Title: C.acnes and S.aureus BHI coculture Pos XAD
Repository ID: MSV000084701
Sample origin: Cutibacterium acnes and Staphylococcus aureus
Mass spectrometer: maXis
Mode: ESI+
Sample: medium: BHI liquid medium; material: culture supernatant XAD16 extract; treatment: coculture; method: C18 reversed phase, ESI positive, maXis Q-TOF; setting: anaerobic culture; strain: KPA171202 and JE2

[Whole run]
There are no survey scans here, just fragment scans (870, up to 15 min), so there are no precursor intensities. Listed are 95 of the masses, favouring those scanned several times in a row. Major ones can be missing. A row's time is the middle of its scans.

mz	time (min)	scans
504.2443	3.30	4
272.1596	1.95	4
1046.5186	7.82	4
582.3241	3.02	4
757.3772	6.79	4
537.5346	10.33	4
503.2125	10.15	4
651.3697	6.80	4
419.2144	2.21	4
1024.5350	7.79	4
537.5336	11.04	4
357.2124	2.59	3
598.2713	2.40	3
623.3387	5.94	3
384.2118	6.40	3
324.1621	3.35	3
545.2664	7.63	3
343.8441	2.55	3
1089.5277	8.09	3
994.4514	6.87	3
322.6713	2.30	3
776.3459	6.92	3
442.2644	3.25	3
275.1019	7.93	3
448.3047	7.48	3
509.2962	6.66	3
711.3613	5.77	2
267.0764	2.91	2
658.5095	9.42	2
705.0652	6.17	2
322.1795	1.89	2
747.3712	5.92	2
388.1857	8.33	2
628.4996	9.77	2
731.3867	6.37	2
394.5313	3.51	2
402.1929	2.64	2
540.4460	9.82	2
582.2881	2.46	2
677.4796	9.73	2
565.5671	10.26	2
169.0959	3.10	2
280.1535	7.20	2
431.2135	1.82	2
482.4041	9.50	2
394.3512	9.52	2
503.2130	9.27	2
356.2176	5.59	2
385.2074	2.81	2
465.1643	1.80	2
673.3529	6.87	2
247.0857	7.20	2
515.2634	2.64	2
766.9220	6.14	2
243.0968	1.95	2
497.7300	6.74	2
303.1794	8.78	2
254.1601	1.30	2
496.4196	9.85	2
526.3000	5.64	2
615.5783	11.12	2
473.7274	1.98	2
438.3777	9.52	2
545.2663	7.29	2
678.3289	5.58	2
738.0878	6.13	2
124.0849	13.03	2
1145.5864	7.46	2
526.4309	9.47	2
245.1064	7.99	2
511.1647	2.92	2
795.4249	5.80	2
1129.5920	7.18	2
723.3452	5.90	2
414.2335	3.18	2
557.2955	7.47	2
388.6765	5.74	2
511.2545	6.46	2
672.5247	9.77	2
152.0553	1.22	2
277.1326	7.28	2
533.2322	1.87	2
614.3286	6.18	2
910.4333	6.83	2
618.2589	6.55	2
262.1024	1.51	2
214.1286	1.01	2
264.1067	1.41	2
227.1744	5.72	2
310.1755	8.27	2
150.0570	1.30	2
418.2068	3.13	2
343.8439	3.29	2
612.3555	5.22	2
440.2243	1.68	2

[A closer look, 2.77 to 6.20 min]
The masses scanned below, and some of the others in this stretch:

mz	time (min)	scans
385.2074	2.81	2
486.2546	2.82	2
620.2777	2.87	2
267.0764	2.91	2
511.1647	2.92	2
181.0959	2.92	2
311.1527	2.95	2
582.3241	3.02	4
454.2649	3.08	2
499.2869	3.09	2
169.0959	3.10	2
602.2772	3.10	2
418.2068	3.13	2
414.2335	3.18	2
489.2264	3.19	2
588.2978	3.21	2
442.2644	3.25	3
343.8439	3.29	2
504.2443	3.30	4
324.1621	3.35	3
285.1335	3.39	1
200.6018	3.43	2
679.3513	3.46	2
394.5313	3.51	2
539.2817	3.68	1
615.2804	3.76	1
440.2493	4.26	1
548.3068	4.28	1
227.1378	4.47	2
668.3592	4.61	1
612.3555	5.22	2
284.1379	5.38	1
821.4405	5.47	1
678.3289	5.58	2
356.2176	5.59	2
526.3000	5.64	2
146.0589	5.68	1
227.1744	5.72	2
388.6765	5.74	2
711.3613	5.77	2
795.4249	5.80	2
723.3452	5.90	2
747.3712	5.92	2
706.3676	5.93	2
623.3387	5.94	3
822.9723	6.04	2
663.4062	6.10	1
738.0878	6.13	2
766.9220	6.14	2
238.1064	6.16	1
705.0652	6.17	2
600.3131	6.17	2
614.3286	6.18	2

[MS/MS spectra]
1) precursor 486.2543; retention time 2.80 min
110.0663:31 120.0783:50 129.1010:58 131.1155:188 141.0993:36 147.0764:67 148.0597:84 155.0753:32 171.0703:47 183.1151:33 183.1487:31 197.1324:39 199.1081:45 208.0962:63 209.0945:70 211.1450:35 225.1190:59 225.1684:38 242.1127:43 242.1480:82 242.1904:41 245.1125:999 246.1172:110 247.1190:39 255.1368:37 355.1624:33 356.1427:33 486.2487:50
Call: Likely formula C21H35N5O8 ([M+H]+, ion C21H36N5O8+).
Annotated peaks: m/z 486.2487 precursor; m/z 245.1125 C13H15N3O2+•; m/z 242.1480 C11H20N3O3+; m/z 209.0945 C15H13O+; m/z 129.1010 C6H13N2O+
Structure candidates for C21H35N5O8 [M+H]+, most likely first: 0.10 CC(C)CC(N)C(=O)NC(CCC(N)=O)C(=O)N1CCCC1C(=O)NC(CCC(=O)O)C(=O)O (in silico); 0.07 CCC(C)C(N)C(=O)NC(CCC(N)=O)C(=O)N1CCCC1C(=O)NC(CCC(=O)O)C(=O)O (in silico); 0.83 not listed

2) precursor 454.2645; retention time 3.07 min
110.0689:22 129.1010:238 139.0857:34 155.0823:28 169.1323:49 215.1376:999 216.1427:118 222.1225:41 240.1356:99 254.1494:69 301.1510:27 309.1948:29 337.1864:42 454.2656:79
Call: Likely formula C21H35N5O6 ([M+H]+, ion C21H36N5O6+). Class: Polypeptides.
Annotated peaks: m/z 454.2656 precursor; m/z 240.1356 C16H18NO+; m/z 215.1376 C10H19N2O3+; m/z 169.1323 C9H17N2O+; m/z 129.1010 C6H13N2O+
Structure candidates for C21H35N5O6 [M+H]+, most likely first: 0.22 CC(C)C(NC(=O)C1CCCN1C(=O)C(CCCCN)NC(=O)C1CCC(=O)N1)C(=O)O (in silico); 0.78 not listed

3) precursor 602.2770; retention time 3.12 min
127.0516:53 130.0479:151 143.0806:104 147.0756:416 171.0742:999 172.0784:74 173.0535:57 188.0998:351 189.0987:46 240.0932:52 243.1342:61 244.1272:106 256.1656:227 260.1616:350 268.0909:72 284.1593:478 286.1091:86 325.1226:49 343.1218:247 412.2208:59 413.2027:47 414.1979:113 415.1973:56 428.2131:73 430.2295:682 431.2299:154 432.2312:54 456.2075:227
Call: Likely formula C24H39N7O11 ([M+H]+, ion C24H40N7O11+). Class: Carboxylic acids and derivatives.
Annotated peaks: m/z 414.1979 C22H28N3O5+; m/z 343.1218 C13H19N4O7+; m/z 325.1226 C12H17N6O5+; m/z 284.1593 C14H18N7+; m/z 260.1616 C16H22NO2+; m/z 256.1656 C15H20N4+•; m/z 173.0535 C6H9N2O4+; m/z 171.0742 C7H11N2O3+; m/z 147.0756 C5H11N2O3+; m/z 143.0806 C6H11N2O2+; m/z 130.0479 C5H8NO3+

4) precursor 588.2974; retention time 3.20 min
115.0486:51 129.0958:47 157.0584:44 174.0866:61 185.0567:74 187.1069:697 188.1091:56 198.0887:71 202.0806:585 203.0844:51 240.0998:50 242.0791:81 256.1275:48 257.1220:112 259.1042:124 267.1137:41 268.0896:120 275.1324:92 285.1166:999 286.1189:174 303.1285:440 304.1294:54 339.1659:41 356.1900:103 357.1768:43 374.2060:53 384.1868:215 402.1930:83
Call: Likely formula C24H41N7O10 ([M+H]+, ion C24H42N7O10+).
Annotated peaks: m/z 402.1930 C16H28N5O7+; m/z 384.1868 C21H26N3O4+; m/z 356.1900 C15H26N5O5+; m/z 275.1324 C10H19N4O5+; m/z 268.0896 C11H14N3O5+; m/z 259.1042 C14H15N2O3+; m/z 257.1220 C10H17N4O4+; m/z 242.0791 C14H12NO3+; m/z 240.0998 C15H14NO2+; m/z 198.0887 C13H12NO+; m/z 157.0584 C6H9N2O3+; m/z 115.0486 C4H7N2O2+

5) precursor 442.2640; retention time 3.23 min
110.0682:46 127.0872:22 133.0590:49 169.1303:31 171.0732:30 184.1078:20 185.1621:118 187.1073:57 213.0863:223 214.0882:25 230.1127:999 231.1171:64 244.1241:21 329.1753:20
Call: Likely formula C20H35N5O6 ([M+H]+, ion C20H36N5O6+).
Annotated peaks: m/z 185.1621 C10H21N2O+; m/z 133.0590 C4H9N2O3+
Structure candidates for C20H35N5O6 [M+H]+, most likely first: 0.10 CCC(C)C(N)C(=O)NC(C(=O)N1CCCC1C(=O)NC(CC(N)=O)C(=O)O)C(C)C (in silico); 0.07 CC(C)CC(N)C(=O)NC(C(=O)N1CCCC1C(=O)NC(CC(N)=O)C(=O)O)C(C)C (in silico); 0.83 not listed

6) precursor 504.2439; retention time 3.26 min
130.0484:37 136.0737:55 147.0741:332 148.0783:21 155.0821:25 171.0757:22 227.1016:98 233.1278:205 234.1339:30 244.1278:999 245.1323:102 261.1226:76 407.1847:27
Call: The ion is C24H34N5O7+. Class: Polypeptides.
Annotated peaks: m/z 147.0741 C5H11N2O3+; m/z 136.0737 C8H10NO+

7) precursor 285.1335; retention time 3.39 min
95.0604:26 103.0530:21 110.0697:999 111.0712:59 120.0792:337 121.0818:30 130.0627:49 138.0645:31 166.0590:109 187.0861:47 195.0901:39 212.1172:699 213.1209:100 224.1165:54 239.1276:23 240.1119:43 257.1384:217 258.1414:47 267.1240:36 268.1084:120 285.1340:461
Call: The ion is C15H17N4O2+.
Annotated peaks: m/z 285.1340 precursor; m/z 257.1384 C14H17N4O+ (loss of CO); m/z 240.1119 C14H14N3O+ (loss of CH3NO); m/z 224.1165 C14H14N3+ (loss of CH3NO2); m/z 166.0590 C7H8N3O2+; m/z 120.0792 C8H10N+; m/z 110.0697 C5H8N3+
Structure candidates, most likely first: 0.49 CYCLO(-HIS-PHE), O=C1NC(Cc2cnc[nH]2)C(=O)NC1Cc1ccccc1 as [M+H]+; 0.14 Phe-his, NC(Cc1ccccc1)C(=O)NC(Cc1cnc[nH]1)C(=O)O as [M+H-H2O]+; 0.37 not listed

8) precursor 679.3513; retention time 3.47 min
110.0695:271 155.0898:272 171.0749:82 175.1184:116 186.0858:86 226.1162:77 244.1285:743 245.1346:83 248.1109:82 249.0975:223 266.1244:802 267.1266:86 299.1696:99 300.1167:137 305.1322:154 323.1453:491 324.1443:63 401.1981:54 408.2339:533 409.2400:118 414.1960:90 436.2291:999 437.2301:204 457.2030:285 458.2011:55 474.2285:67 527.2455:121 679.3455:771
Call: Likely formula C29H46N10O9 ([M+H]+, ion C29H47N10O9+). Class: Polypeptides.
Annotated peaks: m/z 679.3455 precursor; m/z 244.1285 C11H14N7+; m/z 226.1162 C10H16N3O3+; m/z 186.0858 C7H12N3O3+; m/z 171.0749 C7H11N2O3+; m/z 110.0695 C5H8N3+
Structure candidates for C29H46N10O9 [M+H]+, most likely first: 0.46 CC(C)CC(NC(=O)CNC(=O)C(CCC(N)=O)NC(=O)C(N)Cc1cnc[nH]1)C(=O)N1CCCC1C(=O)NC(CCC(N)=O)C(=O)O; 0.05 CCC(C)C(NC(=O)CNC(=O)C(CCC(N)=O)NC(=O)C(N)Cc1cnc[nH]1)C(=O)N1CCCC1C(=O)NC(CCC(N)=O)C(=O)O (in silico); 0.49 not listed

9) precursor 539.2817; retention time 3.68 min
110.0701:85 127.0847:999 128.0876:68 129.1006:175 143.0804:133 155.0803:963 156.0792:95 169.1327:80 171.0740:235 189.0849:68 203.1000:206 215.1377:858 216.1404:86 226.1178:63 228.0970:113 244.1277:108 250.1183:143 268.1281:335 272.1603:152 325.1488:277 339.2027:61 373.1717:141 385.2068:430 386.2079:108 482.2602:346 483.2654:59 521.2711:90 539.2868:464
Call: Likely formula C24H38N6O8 ([M+H]+, ion C24H39N6O8+). Class: Polypeptides.
Annotated peaks: m/z 373.1717 C20H25N2O5+; m/z 339.2027 C21H27N2O2+; m/z 244.1277 C10H18N3O4+; m/z 228.0970 C11H16O5+•; m/z 215.1377 C10H19N2O3+; m/z 203.1000 C8H15N2O4+; m/z 189.0849 C7H13N2O4+; m/z 171.0740 C7H11N2O3+; m/z 169.1327 C9H17N2O+; m/z 156.0792 C11H10N+; m/z 155.0803 C7H11N2O2+; m/z 143.0804 C6H11N2O2+; m/z 129.1006 C6H13N2O+; m/z 127.0847 C6H11N2O+; m/z 110.0701 C5H8N3+
Structure candidates for C24H38N6O8 [M+H]+, most likely first: 0.21 CC(C)C(NC(=O)C1CCCN1C(=O)CNC(=O)C1CC(O)CN1C(=O)C1CCCN1C(=O)CN)C(=O)O (in silico); 0.79 not listed

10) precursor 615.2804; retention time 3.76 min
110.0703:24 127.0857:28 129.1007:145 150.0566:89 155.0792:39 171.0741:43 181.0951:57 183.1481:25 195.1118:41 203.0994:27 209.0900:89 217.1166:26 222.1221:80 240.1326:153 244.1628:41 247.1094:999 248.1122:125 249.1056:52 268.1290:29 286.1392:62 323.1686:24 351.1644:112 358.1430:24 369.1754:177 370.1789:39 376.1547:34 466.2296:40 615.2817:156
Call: Likely formula C26H42N6O9S ([M+H]+, ion C26H43N6O9S+). Class: Polypeptides.
Annotated peaks: m/z 615.2817 precursor; m/z 249.1056 C9H17N2O6+; m/z 244.1628 C11H22N3O3+; m/z 240.1326 C11H18N3O3+; m/z 222.1221 C11H16N3O2+; m/z 209.0900 C10H13N2O3+; m/z 195.1118 C10H15N2O2+; m/z 181.0951 C9H13N2O2+; m/z 171.0741 C7H11N2O3+; m/z 150.0566 C5H12NO2S+; m/z 129.1007 C6H13N2O+
Structure candidates for C26H42N6O9S [M+H]+, most likely first: 0.21 CSCCC(NC(=O)C1CCCN1C(=O)C(CCC(=O)O)NC(=O)C(CCCCN)NC(=O)C1CCC(=O)N1)C(=O)O (in silico); 0.79 not listed

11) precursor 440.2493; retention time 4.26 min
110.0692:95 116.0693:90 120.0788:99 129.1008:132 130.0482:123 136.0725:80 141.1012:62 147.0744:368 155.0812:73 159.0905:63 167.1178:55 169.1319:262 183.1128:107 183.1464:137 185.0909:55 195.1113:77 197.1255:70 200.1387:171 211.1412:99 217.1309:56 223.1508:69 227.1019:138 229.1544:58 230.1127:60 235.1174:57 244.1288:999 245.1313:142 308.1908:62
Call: Likely formula C20H33N5O6 ([M+H]+, ion C20H34N5O6+).
Annotated peaks: m/z 308.1908 C11H26N5O5+; m/z 235.1174 C11H15N4O2+; m/z 227.1019 C13H13N3O+•; m/z 223.1508 C10H23O5+; m/z 217.1309 C13H17N2O+; m/z 211.1412 C11H19N2O2+; m/z 195.1113 C10H15N2O2+; m/z 185.0909 C8H13N2O3+; m/z 169.1319 C9H17N2O+; m/z 159.0905 C10H11N2+; m/z 147.0744 C5H11N2O3+; m/z 141.1012 C7H13N2O+; m/z 130.0482 C5H8NO3+; m/z 129.1008 C6H13N2O+; m/z 120.0788 C8H10N+; m/z 116.0693 C5H10NO2+; m/z 110.0692 C5H8N3+
Structure candidates for C20H33N5O6 [M+H]+, most likely first: 0.16 CC(C)C(NC(=O)C1CCCN1)C(=O)N1CCCC1C(=O)NC(CCC(N)=O)C(=O)O (in silico); 0.84 not listed

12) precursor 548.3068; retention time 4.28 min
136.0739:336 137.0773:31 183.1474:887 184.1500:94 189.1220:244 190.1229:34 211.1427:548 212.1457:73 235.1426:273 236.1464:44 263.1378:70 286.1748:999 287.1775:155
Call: The ion is C27H42N5O7+. Class: Polypeptides.
Annotated peaks: m/z 235.1426 C13H19N2O2+; m/z 211.1427 C11H19N2O2+; m/z 189.1220 C8H17N2O3+; m/z 183.1474 C10H19N2O+; m/z 136.0739 C8H10NO+

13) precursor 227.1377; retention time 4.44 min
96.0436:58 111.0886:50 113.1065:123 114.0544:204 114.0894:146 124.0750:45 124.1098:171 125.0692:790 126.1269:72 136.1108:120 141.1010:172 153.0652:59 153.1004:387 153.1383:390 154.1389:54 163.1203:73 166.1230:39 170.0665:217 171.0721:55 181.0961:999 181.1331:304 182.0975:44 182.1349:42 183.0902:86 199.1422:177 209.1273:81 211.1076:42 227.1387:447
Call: Likely formula C11H18N2O3 ([M+H]+, ion C11H19N2O3+). Class: Carboxylic acids and derivatives.
Annotated peaks: m/z 227.1387 precursor; m/z 209.1273 C11H17N2O2+ (loss of H2O); m/z 199.1422 C10H19N2O2+ (loss of CO); m/z 181.0961 C9H13N2O2+ (loss of C2H6O); m/z 170.0665 C7H10N2O3+•; m/z 153.1004 C8H13N2O+ (loss of C3H6O2); m/z 153.0652 C7H9N2O2+ (loss of C4H10O); m/z 141.1010 C7H13N2O+ (loss of C4H6O2); m/z 136.1108 C9H14N+ (loss of C2H5NO3); m/z 126.1269 C8H16N+; m/z 125.0692 C6H9N2O+; m/z 124.0750 C7H10NO+; m/z 114.0894 C6H12NO+; m/z 114.0544 C5H8NO2+; m/z 113.1065 C6H13N2+; m/z 96.0436 C5H6NO+

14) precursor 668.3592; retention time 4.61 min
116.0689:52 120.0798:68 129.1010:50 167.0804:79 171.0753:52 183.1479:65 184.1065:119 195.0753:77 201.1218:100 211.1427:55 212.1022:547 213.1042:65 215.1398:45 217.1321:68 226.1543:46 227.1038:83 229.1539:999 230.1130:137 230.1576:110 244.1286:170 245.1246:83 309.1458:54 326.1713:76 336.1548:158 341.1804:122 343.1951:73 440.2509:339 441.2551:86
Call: Likely formula C30H49N7O10 ([M+H]+, ion C30H50N7O10+). Class: Peptidomimetics.
Annotated peaks: m/z 440.2509 C25H34N3O4+; m/z 343.1951 C15H27N4O5+; m/z 326.1713 C20H24NO3+; m/z 309.1458 C20H21O3+; m/z 244.1286 C11H14N7+; m/z 230.1130 C10H12N7+; m/z 229.1539 C14H19N3+•; m/z 227.1038 C15H15O2+; m/z 217.1321 C13H17N2O+; m/z 212.1022 C11H16O4+•; m/z 211.1427 C11H19N2O2+; m/z 201.1218 C9H17N2O3+; m/z 195.0753 C9H11N2O3+; m/z 184.1065 C8H14N3O2+; m/z 183.1479 C10H19N2O+; m/z 171.0753 C7H11N2O3+; m/z 167.0804 C8H11N2O2+; m/z 129.1010 C6H13N2O+; m/z 120.0798 C8H10N+; m/z 116.0689 C5H10NO2+

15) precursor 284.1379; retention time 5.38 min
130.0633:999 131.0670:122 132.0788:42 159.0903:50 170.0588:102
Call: Level 2: cyclo(L-Trp-L-Pro) | C16H17N3O2 | [M+H]+ | O=C1NC(Cc2c[nH]c3ccccc23)C(=O)N2CCCC12. Belongs to Organic acids and derivatives / Carboxylic acids and derivatives.
Annotated peaks: m/z 170.0588 C11H8NO+; m/z 159.0903 C10H11N2+ tryptophan immonium; m/z 132.0788 C9H10N+ from *Cc1c[nH]c2ccccc12; m/z 130.0633 C9H8N+ indolylmethyl (quinolinium)

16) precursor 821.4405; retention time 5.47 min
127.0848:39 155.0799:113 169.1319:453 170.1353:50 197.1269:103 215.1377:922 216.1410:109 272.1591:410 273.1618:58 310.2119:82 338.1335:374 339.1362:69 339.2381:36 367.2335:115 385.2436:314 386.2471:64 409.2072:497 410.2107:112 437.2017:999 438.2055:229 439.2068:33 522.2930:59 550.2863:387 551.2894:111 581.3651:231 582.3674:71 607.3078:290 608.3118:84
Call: Likely formula C38H60N8O12 ([M+H]+, ion C38H61N8O12+). Class: Polypeptides.
Annotated peaks: m/z 550.2863 C31H40N3O6+; m/z 367.2335 C23H31N2O2+; m/z 338.1335 C16H16N7O2+; m/z 215.1377 C10H19N2O3+; m/z 197.1269 C10H17N2O2+; m/z 169.1319 C9H17N2O+; m/z 155.0799 C7H11N2O2+
Structure candidates for C38H60N8O12 [M+H]+, most likely first: 0.20 CC(C)CC(NC(=O)C(NC(=O)C1CCCN1C(=O)C(CCC(=O)O)NC(=O)C1CCC(=O)N1)C(C)C)C(=O)NCC(=O)N1CCCC1C(=O)NC(C(=O)O)C(C)C (in silico); 0.80 not listed

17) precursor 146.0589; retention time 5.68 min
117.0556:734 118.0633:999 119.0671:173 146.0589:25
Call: The ion is C9H8NO+.
Annotated peaks: m/z 146.0589 precursor; m/z 118.0633 C8H8N+ (loss of CO); m/z 117.0556 C8H7N+•

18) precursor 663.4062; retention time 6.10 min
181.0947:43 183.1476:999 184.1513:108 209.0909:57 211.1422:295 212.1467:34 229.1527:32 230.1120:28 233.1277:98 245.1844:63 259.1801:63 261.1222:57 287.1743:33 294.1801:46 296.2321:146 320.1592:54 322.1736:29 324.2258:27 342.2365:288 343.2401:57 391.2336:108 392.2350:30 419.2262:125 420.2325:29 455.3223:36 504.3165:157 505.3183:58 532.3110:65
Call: Likely formula C33H54N6O8 ([M+H]+, ion C33H55N6O8+). Class: Polypeptides.
Annotated peaks: m/z 532.3110 C32H42N3O4+; m/z 504.3165 C31H42N3O3+; m/z 245.1844 C12H25N2O3+; m/z 211.1422 C11H19N2O2+; m/z 209.0909 C10H13N2O3+; m/z 183.1476 C10H19N2O+; m/z 181.0947 C9H13N2O2+

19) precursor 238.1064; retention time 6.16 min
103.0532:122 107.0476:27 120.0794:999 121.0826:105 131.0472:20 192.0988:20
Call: C12H15NO4, seen as [M+H]+; assigned to N-lactoyl-phenylalanine, CC(O)C(=O)NC(Cc1ccccc1)C(=O)O.
Annotated peaks: m/z 120.0794 C8H10N+ phenylalanine immonium; m/z 103.0532 C8H7+
Structure candidates for C12H15NO4 [M+H]+, most likely first: 0.93 N-lactoyl-phenylalanine, CC(O)C(=O)NC(Cc1ccccc1)C(=O)O; 0.07 not listed

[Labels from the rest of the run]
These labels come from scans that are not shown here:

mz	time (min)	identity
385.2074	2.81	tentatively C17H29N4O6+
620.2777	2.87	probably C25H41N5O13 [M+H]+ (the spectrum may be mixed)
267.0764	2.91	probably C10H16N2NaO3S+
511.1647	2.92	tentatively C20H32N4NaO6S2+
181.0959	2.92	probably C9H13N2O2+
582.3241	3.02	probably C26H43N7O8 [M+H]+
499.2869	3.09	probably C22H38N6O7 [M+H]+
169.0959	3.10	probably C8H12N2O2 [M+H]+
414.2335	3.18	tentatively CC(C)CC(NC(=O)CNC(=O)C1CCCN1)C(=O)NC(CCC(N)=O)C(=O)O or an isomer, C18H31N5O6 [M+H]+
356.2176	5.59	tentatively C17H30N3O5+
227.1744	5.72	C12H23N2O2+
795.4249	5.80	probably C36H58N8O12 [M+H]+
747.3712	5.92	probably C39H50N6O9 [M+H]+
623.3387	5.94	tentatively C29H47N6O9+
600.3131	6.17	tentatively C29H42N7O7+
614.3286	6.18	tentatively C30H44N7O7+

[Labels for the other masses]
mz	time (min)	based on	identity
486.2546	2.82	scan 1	probably C21H35N5O8 [M+H]+
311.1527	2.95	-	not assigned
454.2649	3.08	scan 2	probably C21H35N5O6 [M+H]+
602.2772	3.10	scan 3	probably C24H39N7O11 [M+H]+
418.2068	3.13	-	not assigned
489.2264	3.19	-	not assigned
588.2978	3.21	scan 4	probably C24H41N7O10 [M+H]+
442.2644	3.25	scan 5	probably C20H35N5O6 [M+H]+
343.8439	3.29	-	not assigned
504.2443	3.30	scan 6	C24H34N5O7+
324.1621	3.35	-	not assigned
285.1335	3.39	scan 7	C15H17N4O2+
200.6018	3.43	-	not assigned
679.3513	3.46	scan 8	probably C29H46N10O9 [M+H]+
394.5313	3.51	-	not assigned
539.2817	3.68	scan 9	probably C24H38N6O8 [M+H]+
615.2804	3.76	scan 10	probably C26H42N6O9S [M+H]+
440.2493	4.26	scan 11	probably C20H33N5O6 [M+H]+
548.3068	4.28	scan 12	C27H42N5O7+
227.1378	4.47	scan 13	probably C11H18N2O3 [M+H]+
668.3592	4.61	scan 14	probably C30H49N7O10 [M+H]+
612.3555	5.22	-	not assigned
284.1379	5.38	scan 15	putatively cyclo(L-Trp-L-Pro), C16H17N3O2 [M+H]+
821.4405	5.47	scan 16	probably C38H60N8O12 [M+H]+
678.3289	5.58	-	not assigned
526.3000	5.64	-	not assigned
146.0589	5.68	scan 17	C9H8NO+
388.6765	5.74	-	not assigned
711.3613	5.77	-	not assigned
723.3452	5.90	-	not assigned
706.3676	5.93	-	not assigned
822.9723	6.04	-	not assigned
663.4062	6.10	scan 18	probably C33H54N6O8 [M+H]+
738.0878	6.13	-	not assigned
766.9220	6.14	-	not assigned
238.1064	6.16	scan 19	N-lactoyl-phenylalanine, C12H15NO4 [M+H]+
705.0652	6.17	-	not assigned